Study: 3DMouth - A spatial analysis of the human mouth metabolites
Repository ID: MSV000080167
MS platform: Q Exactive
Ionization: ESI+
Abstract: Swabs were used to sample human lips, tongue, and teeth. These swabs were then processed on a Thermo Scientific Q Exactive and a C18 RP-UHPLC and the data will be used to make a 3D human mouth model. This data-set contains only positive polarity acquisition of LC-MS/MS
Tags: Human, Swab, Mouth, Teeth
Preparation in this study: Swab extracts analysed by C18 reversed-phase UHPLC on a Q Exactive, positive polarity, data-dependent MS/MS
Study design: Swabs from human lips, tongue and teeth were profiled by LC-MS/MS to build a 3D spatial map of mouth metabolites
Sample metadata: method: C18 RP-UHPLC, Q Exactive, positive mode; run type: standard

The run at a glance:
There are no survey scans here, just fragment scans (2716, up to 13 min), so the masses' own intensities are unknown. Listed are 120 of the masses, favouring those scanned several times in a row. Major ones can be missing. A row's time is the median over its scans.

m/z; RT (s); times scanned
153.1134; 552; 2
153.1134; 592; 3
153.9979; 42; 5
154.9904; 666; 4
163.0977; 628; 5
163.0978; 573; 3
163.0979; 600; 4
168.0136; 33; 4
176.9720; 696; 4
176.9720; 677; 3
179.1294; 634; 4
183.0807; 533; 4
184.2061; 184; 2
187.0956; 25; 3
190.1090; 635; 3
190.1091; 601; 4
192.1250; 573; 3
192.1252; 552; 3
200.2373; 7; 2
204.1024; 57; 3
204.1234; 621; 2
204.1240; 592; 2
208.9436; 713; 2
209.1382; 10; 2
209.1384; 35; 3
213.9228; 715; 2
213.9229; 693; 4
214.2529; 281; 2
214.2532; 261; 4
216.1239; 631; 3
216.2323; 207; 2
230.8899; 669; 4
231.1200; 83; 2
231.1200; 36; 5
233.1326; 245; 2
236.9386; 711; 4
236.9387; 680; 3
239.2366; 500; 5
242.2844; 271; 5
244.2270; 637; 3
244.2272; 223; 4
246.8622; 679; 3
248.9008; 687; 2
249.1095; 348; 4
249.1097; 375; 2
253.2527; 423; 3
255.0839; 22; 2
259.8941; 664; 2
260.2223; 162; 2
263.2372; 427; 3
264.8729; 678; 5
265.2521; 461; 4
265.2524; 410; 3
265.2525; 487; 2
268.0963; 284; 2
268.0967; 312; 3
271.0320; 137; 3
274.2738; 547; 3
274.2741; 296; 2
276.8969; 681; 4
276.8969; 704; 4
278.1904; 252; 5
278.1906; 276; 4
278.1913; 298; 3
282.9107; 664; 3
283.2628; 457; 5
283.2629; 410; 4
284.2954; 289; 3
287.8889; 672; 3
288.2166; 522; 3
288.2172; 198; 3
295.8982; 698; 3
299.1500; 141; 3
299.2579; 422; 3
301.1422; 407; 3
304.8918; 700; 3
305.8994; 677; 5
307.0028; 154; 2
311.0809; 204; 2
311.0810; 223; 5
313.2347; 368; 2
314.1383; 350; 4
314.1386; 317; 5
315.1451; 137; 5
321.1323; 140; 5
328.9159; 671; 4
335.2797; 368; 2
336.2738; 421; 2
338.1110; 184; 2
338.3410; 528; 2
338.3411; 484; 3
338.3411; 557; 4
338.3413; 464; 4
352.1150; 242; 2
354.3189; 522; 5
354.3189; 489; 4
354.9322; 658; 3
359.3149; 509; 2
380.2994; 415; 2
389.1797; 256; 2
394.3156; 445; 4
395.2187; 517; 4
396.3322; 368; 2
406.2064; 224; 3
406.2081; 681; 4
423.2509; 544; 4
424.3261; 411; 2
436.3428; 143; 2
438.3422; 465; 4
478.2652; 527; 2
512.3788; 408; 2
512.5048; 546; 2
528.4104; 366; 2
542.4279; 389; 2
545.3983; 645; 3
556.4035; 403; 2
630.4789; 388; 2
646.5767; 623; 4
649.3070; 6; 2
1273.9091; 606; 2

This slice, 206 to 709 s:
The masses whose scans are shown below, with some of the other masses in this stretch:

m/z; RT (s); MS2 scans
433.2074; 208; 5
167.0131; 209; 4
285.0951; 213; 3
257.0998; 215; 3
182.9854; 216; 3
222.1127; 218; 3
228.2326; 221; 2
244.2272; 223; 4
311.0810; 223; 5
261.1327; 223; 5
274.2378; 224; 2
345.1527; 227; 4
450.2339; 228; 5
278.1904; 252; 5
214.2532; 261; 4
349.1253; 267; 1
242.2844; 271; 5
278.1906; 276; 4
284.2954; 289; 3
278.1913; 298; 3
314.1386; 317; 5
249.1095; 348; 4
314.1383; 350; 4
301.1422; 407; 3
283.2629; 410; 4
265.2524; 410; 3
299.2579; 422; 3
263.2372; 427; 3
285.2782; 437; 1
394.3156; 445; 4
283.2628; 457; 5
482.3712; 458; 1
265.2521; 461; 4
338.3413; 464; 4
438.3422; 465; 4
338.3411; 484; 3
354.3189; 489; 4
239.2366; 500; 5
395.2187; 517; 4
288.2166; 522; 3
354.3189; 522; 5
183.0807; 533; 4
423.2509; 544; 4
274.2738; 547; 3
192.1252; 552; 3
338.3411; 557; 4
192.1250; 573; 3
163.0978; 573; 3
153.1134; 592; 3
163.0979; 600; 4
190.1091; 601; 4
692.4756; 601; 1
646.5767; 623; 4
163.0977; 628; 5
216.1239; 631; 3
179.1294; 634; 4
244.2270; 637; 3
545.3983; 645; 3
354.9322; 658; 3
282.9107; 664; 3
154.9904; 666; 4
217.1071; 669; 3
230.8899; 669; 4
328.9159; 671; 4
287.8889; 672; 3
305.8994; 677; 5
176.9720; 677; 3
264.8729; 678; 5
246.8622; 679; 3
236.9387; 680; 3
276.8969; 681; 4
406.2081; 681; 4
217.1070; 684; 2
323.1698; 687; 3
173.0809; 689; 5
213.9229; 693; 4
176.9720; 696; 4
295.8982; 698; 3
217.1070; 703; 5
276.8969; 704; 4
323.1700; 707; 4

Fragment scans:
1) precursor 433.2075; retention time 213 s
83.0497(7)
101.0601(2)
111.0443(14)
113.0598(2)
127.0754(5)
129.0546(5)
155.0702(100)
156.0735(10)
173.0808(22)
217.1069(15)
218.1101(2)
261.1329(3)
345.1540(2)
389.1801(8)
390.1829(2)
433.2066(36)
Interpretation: [M+H]+ of C20H32O10; best candidate, uncertain: 1,4,7,14,17,20-hexaoxacyclohexacosane-8,13,21,26-tetrone, O=C1CCCCC(=O)OCCOCCOC(=O)CCCCC(=O)OCCOCCO1.
Peak formulas, by exact mass: 433.2066 = precursor | 389.1801 = C18H29O9+ (C2H4O lost) | 217.1069 = C10H17O5+ | 173.0808 = C8H13O4+ | 155.0702 = C8H11O3+ | 129.0546 = C6H9O3+ | 127.0754 = C7H11O2+ | 111.0443 = C6H7O2+ | 83.0497 = C5H7O+
Candidates for C20H32O10 [M+H]+, with the chance of each: 1,4,7,14,17,20-hexaoxacyclohexacosane-8,13,21,26-tetrone, O=C1CCCCC(=O)OCCOCCOC(=O)CCCCC(=O)OCCOCCO1: 67% | none of these: 33%

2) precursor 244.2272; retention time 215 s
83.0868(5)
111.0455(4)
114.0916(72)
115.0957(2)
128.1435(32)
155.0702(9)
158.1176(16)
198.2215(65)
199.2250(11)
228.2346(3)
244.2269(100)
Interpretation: C14H30NO2+; most likely C14H29NO2 as [M+H]+. No structure assigned. Class: Carboxylic acids and derivatives. This scan alone may not settle the call.
Peak formulas, by exact mass: 244.2269 = precursor | 198.2215 = C13H28N+ (CH2O2 lost) | 158.1176 = C8H16NO2+ (C6H14 lost) | 128.1435 = C8H18N+ (C6H12O2 lost) | 114.0916 = C6H12NO+ (C8H18O lost) | 83.0868 = C6H11+ (C8H19NO2 lost)

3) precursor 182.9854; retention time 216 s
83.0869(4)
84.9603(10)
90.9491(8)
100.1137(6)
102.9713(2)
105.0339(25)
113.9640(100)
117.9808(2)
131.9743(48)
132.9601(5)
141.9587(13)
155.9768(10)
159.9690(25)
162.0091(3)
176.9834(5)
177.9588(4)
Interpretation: Reads as inorganic or metal-containing ion.

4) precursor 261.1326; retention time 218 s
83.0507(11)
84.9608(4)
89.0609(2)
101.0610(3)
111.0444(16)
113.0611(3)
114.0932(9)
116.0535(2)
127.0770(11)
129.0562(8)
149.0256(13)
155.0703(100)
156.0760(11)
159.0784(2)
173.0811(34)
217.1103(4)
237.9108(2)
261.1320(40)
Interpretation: Likely magnesium adduct ion: MgC12H19N3O2+.

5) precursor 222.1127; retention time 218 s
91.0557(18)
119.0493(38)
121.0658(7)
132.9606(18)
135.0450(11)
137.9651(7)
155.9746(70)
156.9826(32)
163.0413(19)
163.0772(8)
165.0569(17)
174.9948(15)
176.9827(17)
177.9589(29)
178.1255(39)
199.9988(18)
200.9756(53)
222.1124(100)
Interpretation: The ion is C12H16NO3+. Some main peaks are unassigned, so the spectrum may be mixed.

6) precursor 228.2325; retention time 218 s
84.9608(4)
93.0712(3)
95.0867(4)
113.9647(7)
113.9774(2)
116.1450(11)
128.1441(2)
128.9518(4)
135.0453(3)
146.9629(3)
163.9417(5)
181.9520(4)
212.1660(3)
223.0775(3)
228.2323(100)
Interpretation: C14H30NO+; most likely C14H29NO as [M+H]+. No structure assigned.

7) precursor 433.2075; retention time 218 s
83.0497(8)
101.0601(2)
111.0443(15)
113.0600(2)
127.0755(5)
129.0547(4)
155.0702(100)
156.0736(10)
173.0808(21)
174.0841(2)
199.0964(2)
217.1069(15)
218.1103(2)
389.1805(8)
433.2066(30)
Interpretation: [M+H]+ of C20H32O10; best candidate, uncertain: 1,4,7,14,17,20-hexaoxacyclohexacosane-8,13,21,26-tetrone, O=C1CCCCC(=O)OCCOCCOC(=O)CCCCC(=O)OCCOCCO1.
Peak formulas, by exact mass: 433.2066 = precursor | 389.1805 = C18H29O9+ (C2H4O lost) | 217.1069 = C10H17O5+ | 173.0808 = C8H13O4+ | 155.0702 = C8H11O3+ | 129.0547 = C6H9O3+ | 127.0755 = C7H11O2+ | 111.0443 = C6H7O2+ | 83.0497 = C5H7O+
Candidates for C20H32O10 [M+H]+, with the chance of each: 1,4,7,14,17,20-hexaoxacyclohexacosane-8,13,21,26-tetrone, O=C1CCCCC(=O)OCCOCCOC(=O)CCCCC(=O)OCCOCCO1: 67% | none of these: 33%

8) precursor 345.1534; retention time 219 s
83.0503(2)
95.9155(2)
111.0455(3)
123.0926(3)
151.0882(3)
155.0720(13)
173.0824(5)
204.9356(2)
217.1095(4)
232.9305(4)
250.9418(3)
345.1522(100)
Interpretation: [M+Na]+ of C14H26O8; best candidate, uncertain: bis[2-(2-hydroxyethoxy)ethyl] hexanedioate, O=C(CCCCC(=O)OCCOCCO)OCCOCCO. Another ion of the same compound would help confirm this.
Peak formulas, by exact mass: 345.1522 = precursor | 217.1095 = C10H17O5+ (C4H9NaO3 lost) | 173.0824 = C8H13O4+ (C6H13NaO4 lost) | 155.0720 = C8H11O3+ | 111.0455 = C6H7O2+ | 83.0503 = C5H7O+

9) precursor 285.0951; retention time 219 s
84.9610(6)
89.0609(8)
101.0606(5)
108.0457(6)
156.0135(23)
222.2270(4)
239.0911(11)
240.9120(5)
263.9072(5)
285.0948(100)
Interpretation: Best ion formula, uncertain: C11H18NaO7+. Another ion of the same compound would help confirm this.

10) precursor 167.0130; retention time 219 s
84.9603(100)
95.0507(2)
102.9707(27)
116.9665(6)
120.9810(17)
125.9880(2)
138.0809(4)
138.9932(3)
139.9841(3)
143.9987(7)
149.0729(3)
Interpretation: Reads as inorganic or metal-containing ion.

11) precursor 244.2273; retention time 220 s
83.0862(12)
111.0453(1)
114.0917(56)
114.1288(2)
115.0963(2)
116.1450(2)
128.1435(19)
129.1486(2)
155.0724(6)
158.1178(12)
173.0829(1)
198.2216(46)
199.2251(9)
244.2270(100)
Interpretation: C14H30NO2+; most likely C14H29NO2 as [M+H]+. No structure assigned. Class: Carboxylic acids and derivatives. This scan alone may not settle the call.
Peak formulas, by exact mass: 244.2270 = precursor | 198.2216 = C13H28N+ (CH2O2 lost) | 158.1178 = C8H16NO2+ (C6H14 lost) | 128.1435 = C8H18N+ (C6H12O2 lost) | 116.1450 = C7H18N+ (C7H12O2 lost) | 114.0917 = C6H12NO+ (C8H18O lost) | 83.0862 = C6H11+ (C8H19NO2 lost)

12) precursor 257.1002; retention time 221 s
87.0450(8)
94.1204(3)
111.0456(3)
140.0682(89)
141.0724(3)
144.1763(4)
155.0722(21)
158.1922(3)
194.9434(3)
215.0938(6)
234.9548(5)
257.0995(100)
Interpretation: The ion is C10H18NaO6+. Another ion of the same compound would help confirm this.

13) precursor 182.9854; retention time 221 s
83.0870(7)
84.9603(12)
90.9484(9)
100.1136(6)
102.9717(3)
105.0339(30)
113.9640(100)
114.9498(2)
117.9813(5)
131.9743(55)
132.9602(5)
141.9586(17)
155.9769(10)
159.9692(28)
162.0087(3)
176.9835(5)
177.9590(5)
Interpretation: Reads as inorganic or metal-containing ion.

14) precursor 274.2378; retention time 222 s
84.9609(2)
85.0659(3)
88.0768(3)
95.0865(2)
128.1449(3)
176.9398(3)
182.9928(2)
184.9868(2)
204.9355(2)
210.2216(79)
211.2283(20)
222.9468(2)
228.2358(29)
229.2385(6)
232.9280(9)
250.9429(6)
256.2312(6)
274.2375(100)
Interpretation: C15H32NO3+; most likely C15H31NO3 as [M+H]+. No structure assigned. This scan alone may not settle the call.
Peak formulas, by exact mass: 274.2375 = precursor | 210.2216 = C14H28N+ (CH2O2 + H2O lost)

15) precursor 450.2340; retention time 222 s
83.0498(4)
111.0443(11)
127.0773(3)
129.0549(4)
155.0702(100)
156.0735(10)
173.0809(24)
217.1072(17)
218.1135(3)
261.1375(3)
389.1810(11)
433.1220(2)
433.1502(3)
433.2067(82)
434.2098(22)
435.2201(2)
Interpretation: Likely 1,4,7,14,17,20-hexaoxacyclohexacosane-8,13,21,26-tetrone, O=C1CCCCC(=O)OCCOCCOC(=O)CCCCC(=O)OCCOCCO1 (C20H32O10, [M+NH4]+).
Peak formulas, by exact mass: 433.2067 = C20H33O10+ (NH3 lost) | 389.1810 = C18H29O9+ (C2H7NO lost) | 217.1072 = C10H17O5+ | 173.0809 = C8H13O4+ | 155.0702 = C8H11O3+ | 129.0549 = C6H9O3+ | 111.0443 = C6H7O2+ | 83.0498 = C5H7O+
Candidates for C20H32O10 [M+NH4]+, with the chance of each: 1,4,7,14,17,20-hexaoxacyclohexacosane-8,13,21,26-tetrone, O=C1CCCCC(=O)OCCOCCOC(=O)CCCCC(=O)OCCOCCO1: 74% | none of these: 26%

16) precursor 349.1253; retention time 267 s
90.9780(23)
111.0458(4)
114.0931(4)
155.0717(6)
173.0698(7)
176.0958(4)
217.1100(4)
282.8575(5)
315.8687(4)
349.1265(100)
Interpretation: Small ions: 114.0931 C6H12NO+, 111.0458 C6H7O2+.

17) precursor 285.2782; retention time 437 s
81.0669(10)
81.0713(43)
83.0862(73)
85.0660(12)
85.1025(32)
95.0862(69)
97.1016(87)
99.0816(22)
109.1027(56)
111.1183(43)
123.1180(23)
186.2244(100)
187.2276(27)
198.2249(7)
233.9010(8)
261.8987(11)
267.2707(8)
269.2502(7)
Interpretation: C18H37O2+; most likely C18H36O2 as [M+H]+. No structure assigned.
Peak formulas, by exact mass: 269.2502 = C17H33O2+ (CH4 lost) | 267.2707 = C18H35O+ (H2O lost) | 123.1180 = C9H15+ | 111.1183 = C8H15+ (C10H22O2 lost) | 109.1027 = C8H13+ | 99.0816 = C6H11O+ (C12H26O lost) | 97.1016 = C7H13+ (C11H24O2 lost) | 95.0862 = C7H11+ | 85.1025 = C6H13+ | 85.0660 = C5H9O+ | 83.0862 = C6H11+ | 81.0713 = C6H9+

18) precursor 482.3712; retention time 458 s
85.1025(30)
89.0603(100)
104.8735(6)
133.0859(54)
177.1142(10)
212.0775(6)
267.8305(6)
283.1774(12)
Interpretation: C24H52NO8+; most likely C24H48O8 as [M+NH4]+. No structure assigned.
Peak formulas, by exact mass: 283.1774 = C12H27O7+ (C12H25NO lost) | 212.0775 = C6H14NO7+ | 177.1142 = C8H17O4+ | 133.0859 = C6H13O3+ | 89.0603 = C4H9O2+ | 85.1025 = C6H13+

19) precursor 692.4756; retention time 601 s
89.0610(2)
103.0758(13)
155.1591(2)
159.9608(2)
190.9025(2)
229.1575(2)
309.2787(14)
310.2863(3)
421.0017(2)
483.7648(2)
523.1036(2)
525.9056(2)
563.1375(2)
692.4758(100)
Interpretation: Formula candidates: C39H66NO9+, score 0.13. Small ions: 89.0610 C4H9O2+. Commonly read as 89.0610 (polyethylene glycol unit), though other structures fit.

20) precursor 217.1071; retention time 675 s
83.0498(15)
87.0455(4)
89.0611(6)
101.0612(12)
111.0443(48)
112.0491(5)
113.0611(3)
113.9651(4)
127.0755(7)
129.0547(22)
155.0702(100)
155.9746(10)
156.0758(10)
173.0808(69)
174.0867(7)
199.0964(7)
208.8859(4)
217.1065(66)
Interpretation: The ion is C10H17O5+.
Peak formulas, by exact mass: 217.1065 = precursor | 199.0964 = C10H15O4+ (H2O lost) | 173.0808 = C8H13O4+ (C2H4O lost) | 155.0702 = C8H11O3+ (C2H6O2 lost) | 129.0547 = C6H9O3+ (C4H8O2 lost) | 127.0755 = C7H11O2+ (C3H6O3 lost) | 111.0443 = C6H7O2+ (C4H10O3 lost) | 101.0612 = C5H9O2+ (C5H8O3 lost) | 89.0611 = C4H9O2+ (C6H8O3 lost) | 87.0455 = C4H7O2+ (C6H10O3 lost) | 83.0498 = C5H7O+ (C5H10O4 lost)

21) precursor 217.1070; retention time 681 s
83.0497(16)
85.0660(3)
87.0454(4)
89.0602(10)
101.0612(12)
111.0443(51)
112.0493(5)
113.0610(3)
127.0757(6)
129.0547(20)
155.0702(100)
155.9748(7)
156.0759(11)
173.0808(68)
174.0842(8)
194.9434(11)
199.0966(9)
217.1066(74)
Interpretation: The ion is C10H17O5+.
Peak formulas, by exact mass: 217.1066 = precursor | 199.0966 = C10H15O4+ (H2O lost) | 173.0808 = C8H13O4+ (C2H4O lost) | 155.0702 = C8H11O3+ (C2H6O2 lost) | 129.0547 = C6H9O3+ (C4H8O2 lost) | 127.0757 = C7H11O2+ (C3H6O3 lost) | 111.0443 = C6H7O2+ (C4H10O3 lost) | 101.0612 = C5H9O2+ (C5H8O3 lost) | 89.0602 = C4H9O2+ (C6H8O3 lost) | 83.0497 = C5H7O+ (C5H10O4 lost)

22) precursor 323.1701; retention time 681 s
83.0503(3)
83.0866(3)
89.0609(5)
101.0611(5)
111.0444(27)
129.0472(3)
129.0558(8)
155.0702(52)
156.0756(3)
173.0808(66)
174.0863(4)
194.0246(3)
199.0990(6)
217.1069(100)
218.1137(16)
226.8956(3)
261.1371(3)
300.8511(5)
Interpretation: The ion is C14H27O8+.
Peak formulas, by exact mass: 217.1069 = C10H17O5+ (C4H10O3 lost) | 173.0808 = C8H13O4+ (C6H14O4 lost) | 155.0702 = C8H11O3+ | 129.0558 = C6H9O3+ (C8H18O5 lost) | 111.0444 = C6H7O2+ | 101.0611 = C5H9O2+ | 89.0609 = C4H9O2+

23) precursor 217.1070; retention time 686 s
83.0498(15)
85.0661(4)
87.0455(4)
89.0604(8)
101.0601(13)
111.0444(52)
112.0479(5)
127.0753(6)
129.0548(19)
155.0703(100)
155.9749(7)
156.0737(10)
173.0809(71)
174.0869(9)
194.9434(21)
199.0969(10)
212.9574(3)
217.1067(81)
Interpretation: The ion is C10H17O5+.
Peak formulas, by exact mass: 217.1067 = precursor | 199.0969 = C10H15O4+ (H2O lost) | 173.0809 = C8H13O4+ (C2H4O lost) | 155.0703 = C8H11O3+ (C2H6O2 lost) | 129.0548 = C6H9O3+ (C4H8O2 lost) | 127.0753 = C7H11O2+ (C3H6O3 lost) | 111.0444 = C6H7O2+ (C4H10O3 lost) | 101.0601 = C5H9O2+ (C5H8O3 lost) | 89.0604 = C4H9O2+ (C6H8O3 lost) | 87.0455 = C4H7O2+ (C6H10O3 lost) | 83.0498 = C5H7O+ (C5H10O4 lost)

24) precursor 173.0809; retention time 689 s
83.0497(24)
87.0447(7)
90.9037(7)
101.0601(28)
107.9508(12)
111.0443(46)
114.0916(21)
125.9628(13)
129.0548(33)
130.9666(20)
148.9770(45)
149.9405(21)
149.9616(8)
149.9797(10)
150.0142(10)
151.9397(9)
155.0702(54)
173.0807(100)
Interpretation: The ion is C8H13O4+. Possibly formed in the source.
Peak formulas, by exact mass: 173.0807 = precursor | 155.0702 = C8H11O3+ (H2O lost) | 129.0548 = C6H9O3+ (C2H4O lost) | 111.0443 = C6H7O2+ (C2H6O2 lost) | 101.0601 = C5H9O2+ (C3H4O2 lost) | 87.0447 = C4H7O2+ (C4H6O2 lost) | 83.0497 = C5H7O+ (C3H6O3 lost)

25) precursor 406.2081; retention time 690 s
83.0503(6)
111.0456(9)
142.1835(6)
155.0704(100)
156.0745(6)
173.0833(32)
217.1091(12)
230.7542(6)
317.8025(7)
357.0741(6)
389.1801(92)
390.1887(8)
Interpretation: The ion is C18H32NO9+.
Peak formulas, by exact mass: 389.1801 = C18H29O9+ (NH3 lost) | 217.1091 = C10H17O5+ (C8H15NO4 lost) | 155.0704 = C8H11O3+ | 111.0456 = C6H7O2+ | 83.0503 = C5H7O+

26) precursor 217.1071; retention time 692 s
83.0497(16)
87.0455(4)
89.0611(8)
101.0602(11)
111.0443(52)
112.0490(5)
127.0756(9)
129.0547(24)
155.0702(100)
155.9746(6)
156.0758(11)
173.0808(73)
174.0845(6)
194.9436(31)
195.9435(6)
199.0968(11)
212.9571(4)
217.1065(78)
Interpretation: The ion is C10H17O5+.
Peak formulas, by exact mass: 217.1065 = precursor | 199.0968 = C10H15O4+ (H2O lost) | 173.0808 = C8H13O4+ (C2H4O lost) | 155.0702 = C8H11O3+ (C2H6O2 lost) | 129.0547 = C6H9O3+ (C4H8O2 lost) | 127.0756 = C7H11O2+ (C3H6O3 lost) | 111.0443 = C6H7O2+ (C4H10O3 lost) | 101.0602 = C5H9O2+ (C5H8O3 lost) | 89.0611 = C4H9O2+ (C6H8O3 lost) | 83.0497 = C5H7O+ (C5H10O4 lost)

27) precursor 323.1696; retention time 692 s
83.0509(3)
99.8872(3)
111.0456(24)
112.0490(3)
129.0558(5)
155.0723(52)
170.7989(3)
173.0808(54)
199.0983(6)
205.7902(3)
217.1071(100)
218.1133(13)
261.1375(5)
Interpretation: The ion is C14H27O8+.
Peak formulas, by exact mass: 217.1071 = C10H17O5+ (C4H10O3 lost) | 173.0808 = C8H13O4+ (C6H14O4 lost) | 155.0723 = C8H11O3+ | 129.0558 = C6H9O3+ (C8H18O5 lost) | 111.0456 = C6H7O2+

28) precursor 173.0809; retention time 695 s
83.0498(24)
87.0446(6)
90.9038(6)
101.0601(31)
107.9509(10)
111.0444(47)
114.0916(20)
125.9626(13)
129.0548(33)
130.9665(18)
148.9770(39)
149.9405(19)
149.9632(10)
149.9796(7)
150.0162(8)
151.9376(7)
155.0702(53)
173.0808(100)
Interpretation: The ion is C8H13O4+. Possibly formed in the source.
Peak formulas, by exact mass: 173.0808 = precursor | 155.0702 = C8H11O3+ (H2O lost) | 129.0548 = C6H9O3+ (C2H4O lost) | 111.0444 = C6H7O2+ (C2H6O2 lost) | 101.0601 = C5H9O2+ (C3H4O2 lost) | 87.0446 = C4H7O2+ (C4H6O2 lost) | 83.0498 = C5H7O+ (C3H6O3 lost)

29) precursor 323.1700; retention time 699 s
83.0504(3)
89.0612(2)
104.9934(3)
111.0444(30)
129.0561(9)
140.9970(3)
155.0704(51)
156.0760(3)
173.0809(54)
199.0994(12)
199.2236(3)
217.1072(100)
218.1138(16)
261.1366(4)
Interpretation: The ion is C14H27O8+.
Peak formulas, by exact mass: 217.1072 = C10H17O5+ (C4H10O3 lost) | 173.0809 = C8H13O4+ (C6H14O4 lost) | 155.0704 = C8H11O3+ | 129.0561 = C6H9O3+ (C8H18O5 lost) | 111.0444 = C6H7O2+

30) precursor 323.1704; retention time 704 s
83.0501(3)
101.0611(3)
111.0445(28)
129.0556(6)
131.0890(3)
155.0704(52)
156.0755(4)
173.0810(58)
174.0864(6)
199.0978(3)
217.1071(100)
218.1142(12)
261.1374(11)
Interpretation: The ion is C14H27O8+.
Peak formulas, by exact mass: 217.1071 = C10H17O5+ (C4H10O3 lost) | 173.0810 = C8H13O4+ (C6H14O4 lost) | 155.0704 = C8H11O3+ | 129.0556 = C6H9O3+ (C8H18O5 lost) | 111.0445 = C6H7O2+

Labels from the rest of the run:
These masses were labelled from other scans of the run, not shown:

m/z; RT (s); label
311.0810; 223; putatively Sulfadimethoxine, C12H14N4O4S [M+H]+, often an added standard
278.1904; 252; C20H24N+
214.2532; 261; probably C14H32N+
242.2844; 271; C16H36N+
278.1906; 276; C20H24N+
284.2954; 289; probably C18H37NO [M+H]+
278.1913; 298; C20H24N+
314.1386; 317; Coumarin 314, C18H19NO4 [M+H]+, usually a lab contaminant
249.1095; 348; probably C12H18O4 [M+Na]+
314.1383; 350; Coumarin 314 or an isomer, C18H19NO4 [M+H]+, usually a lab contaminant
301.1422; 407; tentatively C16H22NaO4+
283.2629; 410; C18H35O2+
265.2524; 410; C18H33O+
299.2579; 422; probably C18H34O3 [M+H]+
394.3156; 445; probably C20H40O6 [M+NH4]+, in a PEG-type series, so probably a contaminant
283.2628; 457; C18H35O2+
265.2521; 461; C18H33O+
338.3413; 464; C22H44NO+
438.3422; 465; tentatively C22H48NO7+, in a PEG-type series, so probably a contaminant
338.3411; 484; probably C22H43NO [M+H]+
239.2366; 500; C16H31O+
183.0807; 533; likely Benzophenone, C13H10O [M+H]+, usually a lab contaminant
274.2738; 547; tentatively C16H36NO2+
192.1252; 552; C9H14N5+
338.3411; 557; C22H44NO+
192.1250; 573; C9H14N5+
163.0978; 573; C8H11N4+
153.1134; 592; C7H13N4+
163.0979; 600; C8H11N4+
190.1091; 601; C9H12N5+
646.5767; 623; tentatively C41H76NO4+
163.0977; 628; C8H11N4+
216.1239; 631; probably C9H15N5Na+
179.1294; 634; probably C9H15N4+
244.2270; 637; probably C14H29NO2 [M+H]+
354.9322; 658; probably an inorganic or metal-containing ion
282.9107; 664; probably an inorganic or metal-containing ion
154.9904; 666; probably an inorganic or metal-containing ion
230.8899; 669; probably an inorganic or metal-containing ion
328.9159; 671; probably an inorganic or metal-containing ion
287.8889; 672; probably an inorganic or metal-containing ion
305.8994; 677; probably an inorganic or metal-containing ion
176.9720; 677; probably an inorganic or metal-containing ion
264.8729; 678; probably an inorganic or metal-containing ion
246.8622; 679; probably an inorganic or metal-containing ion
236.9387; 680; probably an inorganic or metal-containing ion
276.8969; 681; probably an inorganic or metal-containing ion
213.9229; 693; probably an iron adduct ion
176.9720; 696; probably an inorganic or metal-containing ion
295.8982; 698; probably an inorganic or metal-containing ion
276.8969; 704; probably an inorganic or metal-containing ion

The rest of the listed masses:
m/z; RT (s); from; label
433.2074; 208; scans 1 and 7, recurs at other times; tentatively 1,4,7,14,17,20-hexaoxacyclohexacosane-8,13,21,26-tetrone, C20H32O10 [M+H]+, usually a lab contaminant (perhaps background, or a peak's tail)
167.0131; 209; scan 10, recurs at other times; probably an inorganic or metal-containing ion (perhaps background, or a peak's tail)
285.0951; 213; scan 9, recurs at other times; tentatively C11H18NaO7+ (perhaps background, or a peak's tail)
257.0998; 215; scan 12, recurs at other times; probably C10H18NaO6+ (perhaps background, or a peak's tail)
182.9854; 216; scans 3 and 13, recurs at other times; probably an inorganic or metal-containing ion (perhaps background, or a peak's tail)
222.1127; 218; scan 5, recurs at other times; probably C12H16NO3+ (the spectrum may be mixed) (perhaps background, or a peak's tail)
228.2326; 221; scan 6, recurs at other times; probably C14H29NO [M+H]+ (perhaps background, or a peak's tail)
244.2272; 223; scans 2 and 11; probably C14H29NO2 [M+H]+
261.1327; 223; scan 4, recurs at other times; probably a magnesium adduct ion (perhaps background, or a peak's tail)
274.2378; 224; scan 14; probably C15H31NO3 [M+H]+
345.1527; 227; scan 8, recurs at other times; tentatively bis[2-(2-hydroxyethoxy)ethyl] hexanedioate, C14H26O8 [M+Na]+, usually a lab contaminant (perhaps background, or a peak's tail)
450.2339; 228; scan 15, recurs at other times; likely 1,4,7,14,17,20-hexaoxacyclohexacosane-8,13,21,26-tetrone, C20H32O10 [M+NH4]+, usually a lab contaminant (perhaps background, or a peak's tail)
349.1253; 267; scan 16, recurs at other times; not assigned (perhaps background, or a peak's tail)
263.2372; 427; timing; probably [M+H-2H2O]+ of the molecule that gives 299.2579 (C18H34O3)
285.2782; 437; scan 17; probably C18H36O2 [M+H]+
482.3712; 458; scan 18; probably C24H48O8 [M+NH4]+, in a PEG-type series, so probably a contaminant
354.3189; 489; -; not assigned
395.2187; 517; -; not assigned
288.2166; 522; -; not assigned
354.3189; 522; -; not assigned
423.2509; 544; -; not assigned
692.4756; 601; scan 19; not assigned
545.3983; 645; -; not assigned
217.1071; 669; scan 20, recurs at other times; C10H17O5+ (perhaps background, or a peak's tail)
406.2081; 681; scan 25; C18H32NO9+
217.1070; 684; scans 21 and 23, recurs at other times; C10H17O5+ (perhaps background, or a peak's tail)
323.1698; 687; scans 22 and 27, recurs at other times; C14H27O8+ (perhaps background, or a peak's tail)
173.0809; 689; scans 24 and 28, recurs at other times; C8H13O4+ (perhaps background, or a peak's tail)
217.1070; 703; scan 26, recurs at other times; C10H17O5+ (perhaps background, or a peak's tail)
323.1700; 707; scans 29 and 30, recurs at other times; C14H27O8+ (perhaps background, or a peak's tail)

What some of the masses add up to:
- At 422 s, 2 masses probably come from one molecule, C18H34O3: 299.2579 [M+H]+ and 263.2372 [M+H-2H2O]+.